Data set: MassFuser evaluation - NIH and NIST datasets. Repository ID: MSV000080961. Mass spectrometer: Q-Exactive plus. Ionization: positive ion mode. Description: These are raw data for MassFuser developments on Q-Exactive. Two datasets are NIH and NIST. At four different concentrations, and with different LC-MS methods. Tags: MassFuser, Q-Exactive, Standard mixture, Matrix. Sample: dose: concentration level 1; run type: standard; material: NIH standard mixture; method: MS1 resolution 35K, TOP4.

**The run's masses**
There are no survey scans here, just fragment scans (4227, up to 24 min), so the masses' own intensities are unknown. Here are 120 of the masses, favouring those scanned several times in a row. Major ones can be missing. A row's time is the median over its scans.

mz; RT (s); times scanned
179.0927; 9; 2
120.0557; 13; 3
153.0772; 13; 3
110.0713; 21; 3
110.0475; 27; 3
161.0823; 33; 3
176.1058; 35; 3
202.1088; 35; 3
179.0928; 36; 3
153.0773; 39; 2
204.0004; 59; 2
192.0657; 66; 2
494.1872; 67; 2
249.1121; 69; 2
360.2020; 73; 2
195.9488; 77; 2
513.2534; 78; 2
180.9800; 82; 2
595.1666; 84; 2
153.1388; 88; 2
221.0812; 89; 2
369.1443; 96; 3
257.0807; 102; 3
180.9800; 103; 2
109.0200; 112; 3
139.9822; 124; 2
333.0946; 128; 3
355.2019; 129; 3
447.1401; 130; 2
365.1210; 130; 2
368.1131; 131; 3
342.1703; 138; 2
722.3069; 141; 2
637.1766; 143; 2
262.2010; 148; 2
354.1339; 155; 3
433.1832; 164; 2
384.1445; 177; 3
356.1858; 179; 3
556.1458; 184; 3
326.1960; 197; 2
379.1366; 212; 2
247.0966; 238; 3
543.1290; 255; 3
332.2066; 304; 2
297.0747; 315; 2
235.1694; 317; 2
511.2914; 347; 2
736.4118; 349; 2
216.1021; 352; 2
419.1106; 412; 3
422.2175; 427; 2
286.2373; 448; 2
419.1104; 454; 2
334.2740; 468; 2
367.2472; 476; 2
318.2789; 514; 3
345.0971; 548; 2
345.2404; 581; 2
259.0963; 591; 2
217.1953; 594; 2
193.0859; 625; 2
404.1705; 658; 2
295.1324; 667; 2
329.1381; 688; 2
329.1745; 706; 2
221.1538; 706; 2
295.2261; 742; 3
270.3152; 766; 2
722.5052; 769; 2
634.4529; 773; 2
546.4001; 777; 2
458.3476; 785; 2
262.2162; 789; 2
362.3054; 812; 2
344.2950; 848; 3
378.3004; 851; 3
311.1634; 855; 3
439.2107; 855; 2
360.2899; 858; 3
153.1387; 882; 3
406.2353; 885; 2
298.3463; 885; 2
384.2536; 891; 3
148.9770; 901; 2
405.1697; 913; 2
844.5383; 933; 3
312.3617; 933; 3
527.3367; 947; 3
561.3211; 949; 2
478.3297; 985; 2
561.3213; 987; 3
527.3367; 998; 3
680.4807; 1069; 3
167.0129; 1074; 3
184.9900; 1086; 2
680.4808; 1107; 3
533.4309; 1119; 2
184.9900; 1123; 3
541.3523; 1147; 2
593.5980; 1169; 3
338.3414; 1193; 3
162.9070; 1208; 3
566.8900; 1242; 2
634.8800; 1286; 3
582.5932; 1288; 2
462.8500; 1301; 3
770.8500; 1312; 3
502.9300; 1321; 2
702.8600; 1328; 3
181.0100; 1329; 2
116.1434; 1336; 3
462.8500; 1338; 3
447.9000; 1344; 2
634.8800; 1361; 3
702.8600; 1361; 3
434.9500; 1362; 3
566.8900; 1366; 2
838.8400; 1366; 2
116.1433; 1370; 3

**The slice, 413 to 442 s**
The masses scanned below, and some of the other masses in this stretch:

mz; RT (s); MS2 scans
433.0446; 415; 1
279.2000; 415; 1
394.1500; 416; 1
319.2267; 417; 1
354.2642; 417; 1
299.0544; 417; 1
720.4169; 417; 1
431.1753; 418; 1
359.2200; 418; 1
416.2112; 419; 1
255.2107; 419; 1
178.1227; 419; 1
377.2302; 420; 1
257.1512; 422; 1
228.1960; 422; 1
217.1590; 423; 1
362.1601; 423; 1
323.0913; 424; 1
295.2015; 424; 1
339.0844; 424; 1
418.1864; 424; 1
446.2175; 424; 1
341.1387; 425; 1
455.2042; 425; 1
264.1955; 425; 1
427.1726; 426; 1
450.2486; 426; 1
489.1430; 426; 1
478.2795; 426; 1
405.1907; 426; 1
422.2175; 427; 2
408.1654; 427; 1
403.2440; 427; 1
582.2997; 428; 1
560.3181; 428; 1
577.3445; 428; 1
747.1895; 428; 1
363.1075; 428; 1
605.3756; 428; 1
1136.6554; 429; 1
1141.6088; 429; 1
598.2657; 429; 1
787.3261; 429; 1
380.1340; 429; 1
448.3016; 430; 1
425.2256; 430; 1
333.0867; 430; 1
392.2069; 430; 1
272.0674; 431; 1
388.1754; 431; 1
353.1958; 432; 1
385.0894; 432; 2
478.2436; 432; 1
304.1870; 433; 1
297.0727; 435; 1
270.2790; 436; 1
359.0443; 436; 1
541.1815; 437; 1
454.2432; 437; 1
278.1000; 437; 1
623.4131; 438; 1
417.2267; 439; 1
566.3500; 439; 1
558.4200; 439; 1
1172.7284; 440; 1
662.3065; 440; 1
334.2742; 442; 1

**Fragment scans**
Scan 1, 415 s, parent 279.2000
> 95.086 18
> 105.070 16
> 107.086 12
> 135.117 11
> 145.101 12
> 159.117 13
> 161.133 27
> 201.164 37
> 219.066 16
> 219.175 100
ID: Not annotated.

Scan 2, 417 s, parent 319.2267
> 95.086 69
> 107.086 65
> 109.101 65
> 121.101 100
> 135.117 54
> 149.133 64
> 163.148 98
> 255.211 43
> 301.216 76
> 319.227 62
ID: Ion formula C20H31O3+; adduct and structure open. (p = 1.00).
Peak formulas, by exact mass:
95.086 C7H11+
107.086 C8H11+
109.101 C8H13+
121.101 C9H13+ loss of C11H18O3
135.117 C10H15+ loss of C10H16O3
149.133 C11H17+ loss of C9H14O3
163.148 C12H19+ loss of C8H12O3
255.211 C19H27+ loss of CH2O2 + H2O
301.216 C20H29O2+ loss of H2O
319.227 precursor

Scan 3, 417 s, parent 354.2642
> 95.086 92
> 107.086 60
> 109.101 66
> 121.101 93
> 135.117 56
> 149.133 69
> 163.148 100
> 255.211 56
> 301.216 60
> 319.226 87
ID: Ion C20H36NO4+, likely [M+NH4]+ of C20H32O4; structure open. (p = 0.98).
Peak formulas, by exact mass:
95.086 C7H11+
107.086 C8H11+
109.101 C8H13+
121.101 C9H13+
135.117 C10H15+
149.133 C11H17+
163.148 C12H19+ loss of C8H17NO4
255.211 C19H27+
301.216 C20H29O2+ loss of 2 H2O + NH3
319.226 C20H31O3+ loss of H2O + NH3

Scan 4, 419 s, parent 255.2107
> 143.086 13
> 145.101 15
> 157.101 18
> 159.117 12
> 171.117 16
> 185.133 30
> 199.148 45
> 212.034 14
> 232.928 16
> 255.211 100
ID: Ion formula C19H27+; adduct and structure open. (p = 0.99).
Peak formulas, by exact mass:
143.086 C11H11+ loss of C8H16
145.101 C11H13+ loss of C8H14
157.101 C12H13+ loss of C7H14
159.117 C12H15+ loss of C7H12
171.117 C13H15+ loss of C6H12
185.133 C14H17+ loss of C5H10
199.148 C15H19+ loss of C4H8
255.211 precursor

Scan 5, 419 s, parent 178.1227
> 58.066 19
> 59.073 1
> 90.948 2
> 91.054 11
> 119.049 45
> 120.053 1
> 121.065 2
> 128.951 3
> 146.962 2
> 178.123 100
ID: Ion formula C11H16NO+; adduct and structure open. (p = 1.00).
Structure candidates for C11H16NO [M]+, most likely first:
(3-formylphenyl)methyl-trimethylazanium, C[N+](C)(C)Cc1cccc(C=O)c1 (34%)
(2-formylphenyl)methyl-trimethylazanium, C[N+](C)(C)Cc1ccccc1C=O (27%)
trimethyl(phenacyl)azanium, C[N+](C)(C)CC(=O)c1ccccc1 (16%)
(4-formylphenyl)methyl-trimethylazanium, C[N+](C)(C)Cc1ccc(C=O)cc1 (4%)
none of these (19%)
Peak formulas, by exact mass:
58.066 C3H8N+ loss of C8H8O
91.054 C7H7+ loss of C4H9NO
119.049 C8H7O+ loss of C3H9N
121.065 C8H9O+ loss of C3H7N
178.123 precursor

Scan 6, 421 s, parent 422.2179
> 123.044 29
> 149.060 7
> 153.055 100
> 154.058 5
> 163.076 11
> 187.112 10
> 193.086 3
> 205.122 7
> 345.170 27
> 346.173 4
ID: [M+NH4]+, C22H28O7, COc1cc(CCC(CCCCc2ccc(O)c(O)c2)OC(C)=O)cc(O)c1O, [1-(3,4-dihydroxy-5-methoxyphenyl)-7-(3,4-dihydroxyphenyl)heptan-3-yl] acetate [level 2] Stereochemistry is not determined.
Peak formulas, by exact mass:
123.044 C7H7O2+ from *Cc1ccc(O)c(O)c1
149.060 C9H9O2+
153.055 C8H9O3+ from *Cc1cc(O)c(O)c(OC)c1
163.076 C10H11O2+
187.112 C13H15O+
193.086 C11H13O3+
205.122 C13H17O2+
345.170 C20H25O5+ from *C(CCCCc1ccc(O)c(O)c1)CCc1cc(O)c(O)c(OC)c1

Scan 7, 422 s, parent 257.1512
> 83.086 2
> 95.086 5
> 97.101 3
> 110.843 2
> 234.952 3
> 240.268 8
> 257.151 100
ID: Ion formula C15H22NaO2+; adduct and structure open. Another ion of the same compound would help confirm this.

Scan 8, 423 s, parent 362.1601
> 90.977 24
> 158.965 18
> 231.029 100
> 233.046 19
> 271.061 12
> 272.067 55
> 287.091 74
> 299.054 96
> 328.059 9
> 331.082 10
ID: Not annotated.

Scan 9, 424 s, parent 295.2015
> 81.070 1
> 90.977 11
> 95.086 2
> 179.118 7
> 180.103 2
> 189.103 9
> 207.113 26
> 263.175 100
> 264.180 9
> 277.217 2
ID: Formula candidates: C16H27N2O3+, score 0.88. Top candidate: [M+H]+ of C16H26N2O3. If C16H27N2O3+: fragments: 263.175 C15H23N2O2+, 207.113 C11H15N2O2+, 179.118 C10H15N2O+. Neutral losses: CH4O to 263.175.

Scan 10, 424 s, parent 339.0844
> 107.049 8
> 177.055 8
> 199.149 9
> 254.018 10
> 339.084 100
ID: Ion C17H16NaO6+, likely [M+Na]+ of C17H16O6; structure open. (p = 0.77).
Peak formulas, by exact mass:
107.049 C7H7O+
177.055 C10H9O3+ loss of C7H7NaO3
254.018 C12H7NaO5+•
339.084 precursor

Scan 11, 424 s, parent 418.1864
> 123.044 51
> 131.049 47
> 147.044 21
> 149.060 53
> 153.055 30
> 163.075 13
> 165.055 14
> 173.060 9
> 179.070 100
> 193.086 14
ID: Ion C22H28NO7+, likely [M+NH4]+ of C22H24O7; structure open. (p = 0.92).
Peak formulas, by exact mass:
123.044 C7H7O2+
131.049 C9H7O+
147.044 C9H7O2+
149.060 C9H9O2+
153.055 C8H9O3+
163.075 C10H11O2+
165.055 C9H9O3+
173.060 C11H9O2+
179.070 C10H11O3+
193.086 C11H13O3+

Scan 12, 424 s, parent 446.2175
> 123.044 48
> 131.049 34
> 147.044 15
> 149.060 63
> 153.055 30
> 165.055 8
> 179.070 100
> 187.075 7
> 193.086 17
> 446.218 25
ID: Ion formula C24H32NO7+; adduct and structure open. Another ion of the same compound would help confirm this. (p = 0.91).
Peak formulas, by exact mass:
123.044 C7H7O2+
131.049 C9H7O+
147.044 C9H7O2+
149.060 C9H9O2+
153.055 C8H9O3+
165.055 C9H9O3+
179.070 C10H11O3+
187.075 C12H11O2+
193.086 C11H13O3+
446.218 precursor

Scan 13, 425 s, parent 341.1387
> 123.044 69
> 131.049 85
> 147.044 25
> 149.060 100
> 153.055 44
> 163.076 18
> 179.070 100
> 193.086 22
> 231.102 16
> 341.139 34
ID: Ion formula C20H21O5+; adduct and structure open. (p = 0.98).
Peak formulas, by exact mass:
123.044 C7H7O2+
131.049 C9H7O+
147.044 C9H7O2+ loss of C11H14O3
149.060 C9H9O2+ loss of C11H12O3
153.055 C8H9O3+ loss of C12H12O2
163.076 C10H11O2+ loss of C10H10O3
179.070 C10H11O3+ loss of C10H10O2
193.086 C11H13O3+ loss of C9H8O2
231.102 C14H15O3+ loss of C6H6O2
341.139 precursor

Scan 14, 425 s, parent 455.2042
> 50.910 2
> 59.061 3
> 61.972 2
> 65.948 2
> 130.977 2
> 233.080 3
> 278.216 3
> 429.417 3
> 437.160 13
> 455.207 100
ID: Ion C24H32NaO7+, likely [M+Na]+ of C24H32O7; structure open.

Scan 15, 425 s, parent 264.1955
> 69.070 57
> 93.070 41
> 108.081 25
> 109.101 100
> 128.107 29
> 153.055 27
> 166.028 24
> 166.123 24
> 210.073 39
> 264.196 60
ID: Ion formula C16H26NO2+; adduct and structure open. (p = 0.99).
Peak formulas, by exact mass:
69.070 C5H9+ loss of C11H17NO2
93.070 C7H9+ loss of C9H17NO2
108.081 C7H10N+ loss of C9H16O2
109.101 C8H13+ loss of C8H13NO2
128.107 C7H14NO+ loss of C9H12O
166.123 C10H16NO+ loss of C6H10O
264.196 precursor

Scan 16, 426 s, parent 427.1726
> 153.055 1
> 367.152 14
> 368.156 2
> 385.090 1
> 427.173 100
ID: Appears at about the same time as scan 6, and the two masses fit one molecule, C22H28O7, as [M+NH4]+ there and [M+Na]+ here. That would make the ion C22H28NaO7+.
Peak formulas, by exact mass:
153.055 C8H9O3+
367.152 C20H24NaO5+ loss of C2H4O2
427.173 precursor

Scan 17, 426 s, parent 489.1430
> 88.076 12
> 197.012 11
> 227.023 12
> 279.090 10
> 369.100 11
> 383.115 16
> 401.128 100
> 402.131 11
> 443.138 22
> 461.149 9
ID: Neutral losses: CH2O2 to 443.138. Small ions: 88.076 C4H10NO+.

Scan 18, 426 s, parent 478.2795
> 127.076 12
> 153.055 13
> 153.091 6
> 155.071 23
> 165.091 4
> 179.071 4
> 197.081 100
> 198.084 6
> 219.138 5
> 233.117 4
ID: Ion C26H40NO7+, likely [M+NH4]+ of C26H36O7; structure open. (p = 0.86).
Peak formulas, by exact mass:
127.076 C7H11O2+
153.055 C8H9O3+
153.091 C9H13O2+
155.071 C8H11O3+
165.091 C10H13O2+
179.071 C10H11O3+
197.081 C10H13O4+
219.138 C14H19O2+
233.117 C14H17O3+

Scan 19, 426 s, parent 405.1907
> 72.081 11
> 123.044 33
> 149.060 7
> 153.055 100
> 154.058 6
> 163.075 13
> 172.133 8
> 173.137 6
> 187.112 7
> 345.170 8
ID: Comes out with scan 6, and together they fit one molecule, C22H28O7, as [M+NH4]+ there and [M+H]+ here. Neutral formula C22H28O7 ([M+H]+); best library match [1-(3,4-dihydroxy-5-methoxyphenyl)-7-(3,4-dihydroxyphenyl)heptan-3-yl] acetate, SMILES COc1cc(CCC(CCCCc2ccc(O)c(O)c2)OC(C)=O)cc(O)c1O.
Peak formulas, by exact mass:
123.044 C7H7O2+ from *Cc1ccc(O)c(O)c1
149.060 C9H9O2+
153.055 C8H9O3+ from *Cc1cc(O)c(O)c(OC)c1
163.075 C10H11O2+
187.112 C13H15O+
345.170 C20H25O5+ from *C(CCCCc1ccc(O)c(O)c1)CCc1cc(O)c(O)c(OC)c1

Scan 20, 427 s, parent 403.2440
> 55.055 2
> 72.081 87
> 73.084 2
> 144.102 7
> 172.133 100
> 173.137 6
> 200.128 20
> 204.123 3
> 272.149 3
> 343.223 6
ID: Ion C19H35N2O7+, likely [M+H]+ of C19H34N2O7; structure open. (p = 0.95). Likely class: Peptidomimetics.
Peak formulas, by exact mass:
72.081 C4H10N+
144.102 C7H14NO2+
172.133 C9H18NO2+
200.128 C10H18NO3+
343.223 C17H31N2O5+ loss of C2H4O2

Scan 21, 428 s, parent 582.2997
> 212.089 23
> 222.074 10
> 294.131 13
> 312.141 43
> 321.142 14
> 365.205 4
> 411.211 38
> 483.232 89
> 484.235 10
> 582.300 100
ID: C26H45N3O10, [M+Na]+, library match (level 2). SMILES OC(=O)C(NC(=O)C(C)OC(=O)C(NC(=O)C(OC(=O)C(NC(=O)C(C)O)C(C)C)C(C)C)C(C)C)C(C)C.
Peak formulas, by exact mass:
212.089 C8H15NNaO4+
222.074 C9H13NNaO4+
321.142 C14H22N2NaO5+
365.205 C17H30N2NaO5+
411.211 C18H32N2NaO7+ loss of C8H13NO3
483.232 C21H36N2NaO9+ loss of C5H9NO
582.300 precursor

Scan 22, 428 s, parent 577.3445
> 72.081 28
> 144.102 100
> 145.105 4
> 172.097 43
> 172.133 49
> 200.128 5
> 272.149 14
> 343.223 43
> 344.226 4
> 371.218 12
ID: Comes out with scan 21, and the two masses fit one molecule, C26H45N3O10, as [M+Na]+ there and [M+NH4]+ here. Level 2: C26H45N3O10 | [M+NH4]+ | CC(O)C(=O)NC(C(=O)OC(C(=O)NC(C(=O)OC(C)C(=O)NC(C(=O)O)C(C)C)C(C)C)C(C)C)C(C)C.
Peak formulas, by exact mass:
72.081 C4H10N+ valine immonium
144.102 C7H14NO2+ from *C(NC(=O)C(C)O)C(C)C
172.097 C8H14NO3+
172.133 C9H18NO2+
200.128 C10H18NO3+
272.149 C13H22NO5+
343.223 C17H31N2O5+ from *C(NC(=O)C(OC(=O)C(NC(=O)C(C)O)C(C)C)C(C)C)C(C)C
371.218 C18H31N2O6+

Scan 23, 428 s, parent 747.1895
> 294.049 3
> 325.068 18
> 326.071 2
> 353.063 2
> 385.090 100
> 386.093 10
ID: Ion formula C36H36NaO16+; adduct and structure open. (p = 0.99).
Peak formulas, by exact mass:
325.068 C16H14NaO6+
385.090 C18H18NaO8+

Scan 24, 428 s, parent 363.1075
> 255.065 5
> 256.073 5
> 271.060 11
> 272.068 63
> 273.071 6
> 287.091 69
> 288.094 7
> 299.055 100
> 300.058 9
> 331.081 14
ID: [M+H]+, C18H18O8, COC(=O)c1cc(O)cc(OC)c1Oc1cc(C)cc(O)c1C(=O)OC, methyl asterrate [level 2].
Peak formulas, by exact mass:
255.065 C15H11O4+ loss of C3H8O4
271.060 C15H11O5+ loss of C3H8O3
272.068 C15H12O5+•
287.091 C16H15O5+ loss of C2H4O3
299.055 C16H11O6+
331.081 C17H15O7+ loss of CH4O

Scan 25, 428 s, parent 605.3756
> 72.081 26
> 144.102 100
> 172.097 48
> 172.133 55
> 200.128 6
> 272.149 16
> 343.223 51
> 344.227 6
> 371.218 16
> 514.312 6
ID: Ion C28H53N4O10+, likely [M+NH4]+ of C28H49N3O10; structure open. (p = 0.95).
Structure candidates for C28H49N3O10 [M+NH4]+, most likely first:
CCOC(=O)C(NC(=O)C(C)OC(=O)C(NC(=O)C(OC(=O)C(NC(=O)C(C)O)C(C)C)C(C)C)C(C)C)C(C)C (in silico) (18%)
CC(O)C(=O)NC(C(=O)OC(C(=O)NC(C(=O)OC(C(=O)NC(C(=O)O)C(C)C)C(C)C)C(C)C)C(C)C)C(C)C (in silico) (3%)
none of these (79%)
Peak formulas, by exact mass:
72.081 C4H10N+
144.102 C7H14NO2+
172.097 C8H14NO3+
172.133 C9H18NO2+
200.128 C10H18NO3+
272.149 C13H22NO5+
343.223 C17H31N2O5+
371.218 C18H31N2O6+
514.312 C25H44N3O8+ loss of C3H9NO2

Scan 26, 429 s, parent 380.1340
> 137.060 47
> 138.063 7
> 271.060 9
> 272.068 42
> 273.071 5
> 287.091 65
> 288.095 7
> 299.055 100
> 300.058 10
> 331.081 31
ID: Appears at about the same time as scan 24, and together they fit one molecule, C18H18O8, as [M+H]+ there and [M+NH4]+ here. Formula C18H18O8, ion [M+NH4]+. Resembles methyl asterrate (COC(=O)c1cc(O)cc(OC)c1Oc1cc(C)cc(O)c1C(=O)OC) but not peak for peak; possibly an isomer.
Peak formulas, by exact mass:
271.060 C15H11O5+
272.068 C15H12O5+•
287.091 C16H15O5+ loss of C2H7NO3
299.055 C16H11O6+
331.081 C17H15O7+

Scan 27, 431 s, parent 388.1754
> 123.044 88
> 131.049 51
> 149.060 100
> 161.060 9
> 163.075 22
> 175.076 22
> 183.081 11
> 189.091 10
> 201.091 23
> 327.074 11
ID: Ion C21H26NO6+, likely [M+NH4]+ of C21H22O6; structure open. (p = 0.96).
Peak formulas, by exact mass:
123.044 C7H7O2+
131.049 C9H7O+
149.060 C9H9O2+
161.060 C10H9O2+
163.075 C10H11O2+
175.076 C11H11O2+
183.081 C13H11O+
189.091 C12H13O2+ loss of C9H13NO4
201.091 C13H13O2+ loss of C8H13NO4

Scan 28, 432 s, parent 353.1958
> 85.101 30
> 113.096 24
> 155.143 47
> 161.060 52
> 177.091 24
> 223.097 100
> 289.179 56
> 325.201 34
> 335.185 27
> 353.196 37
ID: Ion formula C19H29O6+; adduct and structure open. (p = 0.98).
Peak formulas, by exact mass:
85.101 C6H13+
113.096 C7H13O+
155.143 C10H19O+ loss of C9H10O5
161.060 C10H9O2+ loss of C9H20O4
177.091 C11H13O2+ loss of C8H16O4
223.097 C12H15O4+ loss of C7H14O2
289.179 C18H25O3+ loss of CH2O2 + H2O
325.201 C18H29O5+ loss of CO
335.185 C19H27O5+ loss of H2O
353.196 precursor

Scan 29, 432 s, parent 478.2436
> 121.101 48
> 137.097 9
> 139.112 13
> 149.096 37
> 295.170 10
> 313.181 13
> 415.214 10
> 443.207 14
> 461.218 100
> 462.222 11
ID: Ion C25H36NO8+, likely [M+NH4]+ of C25H32O8; structure open. (p = 0.98).
Peak formulas, by exact mass:
121.101 C9H13+
137.097 C9H13O+
139.112 C9H15O+
149.096 C10H13O+
295.170 C20H23O2+ loss of C5H13NO6
313.181 C20H25O3+ loss of C5H11NO5
443.207 C25H31O7+ loss of H2O + NH3
461.218 C25H33O8+ loss of NH3

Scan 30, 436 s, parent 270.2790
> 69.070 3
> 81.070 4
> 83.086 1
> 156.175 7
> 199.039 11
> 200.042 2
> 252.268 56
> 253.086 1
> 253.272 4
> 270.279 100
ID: Ion C17H36NO+, likely [M+H]+ of C17H35NO; structure open. (p = 0.90).
Peak formulas, by exact mass:
69.070 C5H9+
81.070 C6H9+
156.175 C10H22N+ loss of C7H14O
252.268 C17H34N+ loss of H2O
270.279 precursor

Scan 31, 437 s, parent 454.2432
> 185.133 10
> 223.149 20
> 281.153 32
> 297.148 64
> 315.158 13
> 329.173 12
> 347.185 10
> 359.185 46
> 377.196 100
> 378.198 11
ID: Ion C23H36NO8+, likely [M+NH4]+ of C23H32O8; structure open. (p = 0.90).
Peak formulas, by exact mass:
185.133 C14H17+
223.149 C17H19+
347.185 C20H27O5+ loss of C3H9NO3
359.185 C21H27O5+
377.196 C21H29O6+ loss of C2H7NO2

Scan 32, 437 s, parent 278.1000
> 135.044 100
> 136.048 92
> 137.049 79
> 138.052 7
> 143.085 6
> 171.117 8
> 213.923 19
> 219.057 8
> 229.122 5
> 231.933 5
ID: Not annotated.

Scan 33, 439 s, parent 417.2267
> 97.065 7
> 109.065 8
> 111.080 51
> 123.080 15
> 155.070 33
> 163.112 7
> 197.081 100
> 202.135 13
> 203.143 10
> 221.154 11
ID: Ion formula C24H33O6+; adduct and structure open. (p = 1.00).
Peak formulas, by exact mass:
97.065 C6H9O+
109.065 C7H9O+
111.080 C7H11O+
123.080 C8H11O+
155.070 C8H11O3+
163.112 C11H15O+
197.081 C10H13O4+
202.135 C14H18O+•
203.143 C14H19O+
221.154 C14H21O2+ loss of C10H12O4

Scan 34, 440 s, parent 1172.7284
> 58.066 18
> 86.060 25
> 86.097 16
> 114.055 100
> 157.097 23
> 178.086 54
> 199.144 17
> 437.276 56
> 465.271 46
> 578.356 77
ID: Best ion formula, uncertain: C58H98N11O14+. (p = 0.89). Likely class: Peptidomimetics.
Peak formulas, by exact mass:
58.066 C3H8N+
86.060 C4H8NO+
86.097 C5H12N+
114.055 C5H8NO2+
157.097 C7H13N2O2+
178.086 C10H12NO2+
199.144 C10H19N2O2+

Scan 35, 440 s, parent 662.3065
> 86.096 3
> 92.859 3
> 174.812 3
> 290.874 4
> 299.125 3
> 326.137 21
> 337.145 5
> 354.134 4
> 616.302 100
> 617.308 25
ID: Formula candidates: C36H44N3O9+, score 0.26. Neutral losses: CH2O2 to 616.302.

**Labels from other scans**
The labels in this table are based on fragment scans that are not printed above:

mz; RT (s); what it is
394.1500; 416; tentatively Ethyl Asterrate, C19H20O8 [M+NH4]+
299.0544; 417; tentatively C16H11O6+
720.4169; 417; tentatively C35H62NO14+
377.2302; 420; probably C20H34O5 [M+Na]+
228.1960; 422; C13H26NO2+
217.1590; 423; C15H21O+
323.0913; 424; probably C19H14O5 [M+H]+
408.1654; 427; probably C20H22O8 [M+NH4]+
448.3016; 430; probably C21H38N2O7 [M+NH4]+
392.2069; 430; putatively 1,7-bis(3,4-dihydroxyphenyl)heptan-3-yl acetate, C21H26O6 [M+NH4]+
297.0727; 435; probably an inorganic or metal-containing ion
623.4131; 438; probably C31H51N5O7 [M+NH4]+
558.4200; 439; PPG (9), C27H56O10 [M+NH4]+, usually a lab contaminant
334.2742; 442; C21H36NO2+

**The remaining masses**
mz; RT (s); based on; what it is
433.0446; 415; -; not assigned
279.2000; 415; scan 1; not assigned
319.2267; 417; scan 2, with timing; probably [M+H-H2O]+ of the molecule that gives 354.2642 (C20H32O4)
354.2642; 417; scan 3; probably C20H32O4 [M+NH4]+
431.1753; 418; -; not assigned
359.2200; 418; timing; probably [M+Na]+ of the molecule that gives 354.2642 (C20H32O4)
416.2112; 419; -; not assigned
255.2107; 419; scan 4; C19H27+
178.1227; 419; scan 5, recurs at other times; C11H16NO+ (perhaps background, or a peak's tail)
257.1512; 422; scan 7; probably C15H22NaO2+
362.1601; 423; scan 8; not assigned
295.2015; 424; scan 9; not assigned
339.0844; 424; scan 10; probably C17H16O6 [M+Na]+
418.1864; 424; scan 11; probably C22H24O7 [M+NH4]+
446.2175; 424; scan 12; probably C24H32NO7+
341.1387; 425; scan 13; C20H21O5+
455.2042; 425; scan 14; probably C24H32O7 [M+Na]+
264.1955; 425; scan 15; C16H26NO2+
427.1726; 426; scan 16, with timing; probably [M+Na]+ of the molecule that gives 405.1907 (C22H28O7)
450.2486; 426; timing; probably [M+NH4]+ of the molecule that gives 455.2042 (C24H32O7)
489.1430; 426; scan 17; not assigned
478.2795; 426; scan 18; probably C26H36O7 [M+NH4]+
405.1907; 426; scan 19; putatively [1-(3,4-dihydroxy-5-methoxyphenyl)-7-(3,4-dihydroxyphenyl)heptan-3-yl] acetate, C22H28O7 [M+H]+
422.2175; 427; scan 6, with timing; probably [M+NH4]+ of the molecule that gives 405.1907 (C22H28O7)
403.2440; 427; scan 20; probably C19H34N2O7 [M+H]+
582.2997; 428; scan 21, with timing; probably [M+Na]+ of the molecule that gives 577.3445 (C26H45N3O10)
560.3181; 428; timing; probably [M+H]+ of the molecule that gives 577.3445 (C26H45N3O10)
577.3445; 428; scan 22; putatively CC(O)C(=O)NC(C(=O)OC(C(=O)NC(C(=O)OC(C)C(=O)NC(C(=O)O)C(C)C)C(C)C)C(C)C)C(C)C, C26H45N3O10 [M+NH4]+
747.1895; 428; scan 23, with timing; probably [2M+Na]+ of the molecule that gives 363.1075 (putatively methyl asterrate)
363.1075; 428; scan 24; putatively methyl asterrate, C18H18O8 [M+H]+
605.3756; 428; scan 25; probably C28H49N3O10 [M+NH4]+
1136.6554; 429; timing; probably [2M+NH4]+ of the molecule that gives 577.3445 (C26H45N3O10)
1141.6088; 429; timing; probably [2M+Na]+ of the molecule that gives 577.3445 (C26H45N3O10)
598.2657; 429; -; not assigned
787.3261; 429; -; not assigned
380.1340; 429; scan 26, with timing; probably [M+NH4]+ of the molecule that gives 363.1075 (putatively methyl asterrate)
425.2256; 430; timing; probably [M+Na]+ of the molecule that gives 403.2440 (C19H34N2O7)
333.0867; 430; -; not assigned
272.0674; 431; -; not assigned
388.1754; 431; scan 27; probably C21H22O6 [M+NH4]+
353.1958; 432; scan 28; C19H29O6+
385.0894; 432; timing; probably [M+Na]+ of the molecule that gives 363.1075 (putatively methyl asterrate)
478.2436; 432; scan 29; probably C25H32O8 [M+NH4]+
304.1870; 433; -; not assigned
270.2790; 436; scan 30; probably C17H35NO [M+H]+
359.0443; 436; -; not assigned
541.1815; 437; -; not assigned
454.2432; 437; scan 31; probably C23H32O8 [M+NH4]+
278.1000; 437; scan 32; not assigned
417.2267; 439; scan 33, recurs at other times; C24H33O6+ (perhaps background, or a peak's tail)
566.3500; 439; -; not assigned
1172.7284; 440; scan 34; tentatively C58H98N11O14+
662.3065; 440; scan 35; not assigned

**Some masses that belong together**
- At 417 s, 3 masses probably come from one molecule, C20H32O4: 354.2642 [M+NH4]+, 359.2200 [M+Na]+ and 319.2267 [M+H-H2O]+.
- At 425 s, 2 masses probably come from one molecule, C24H32O7: 455.2042 [M+Na]+ and 450.2486 [M+NH4]+.
- At 426 s, 3 masses probably come from one molecule, putatively [1-(3,4-dihydroxy-5-methoxyphenyl)-7-(3,4-dihydroxyphenyl)heptan-3-yl] acetate (C22H28O7): 405.1907 [M+H]+, 427.1726 [M+Na]+ and 422.2175 [M+NH4]+.
- At 427 s, 2 masses probably come from one molecule, C19H34N2O7: 403.2440 [M+H]+ and 425.2256 [M+Na]+.
- At 428 s, 5 masses probably come from one molecule, putatively CC(O)C(=O)NC(C(=O)OC(C(=O)NC(C(=O)OC(C)C(=O)NC(C(=O)O)C(C)C)C(C)C)C(C)C)C(C)C (C26H45N3O10): 577.3445 [M+NH4]+, 560.3181 [M+H]+, 582.2997 [M+Na]+, 1141.6088 [2M+Na]+ and 1136.6554 [2M+NH4]+.
- At 428 s, 4 masses probably come from one molecule, putatively methyl asterrate (C18H18O8): 363.1075 [M+H]+, 385.0894 [M+Na]+, 380.1340 [M+NH4]+ and 747.1895 [2M+Na]+.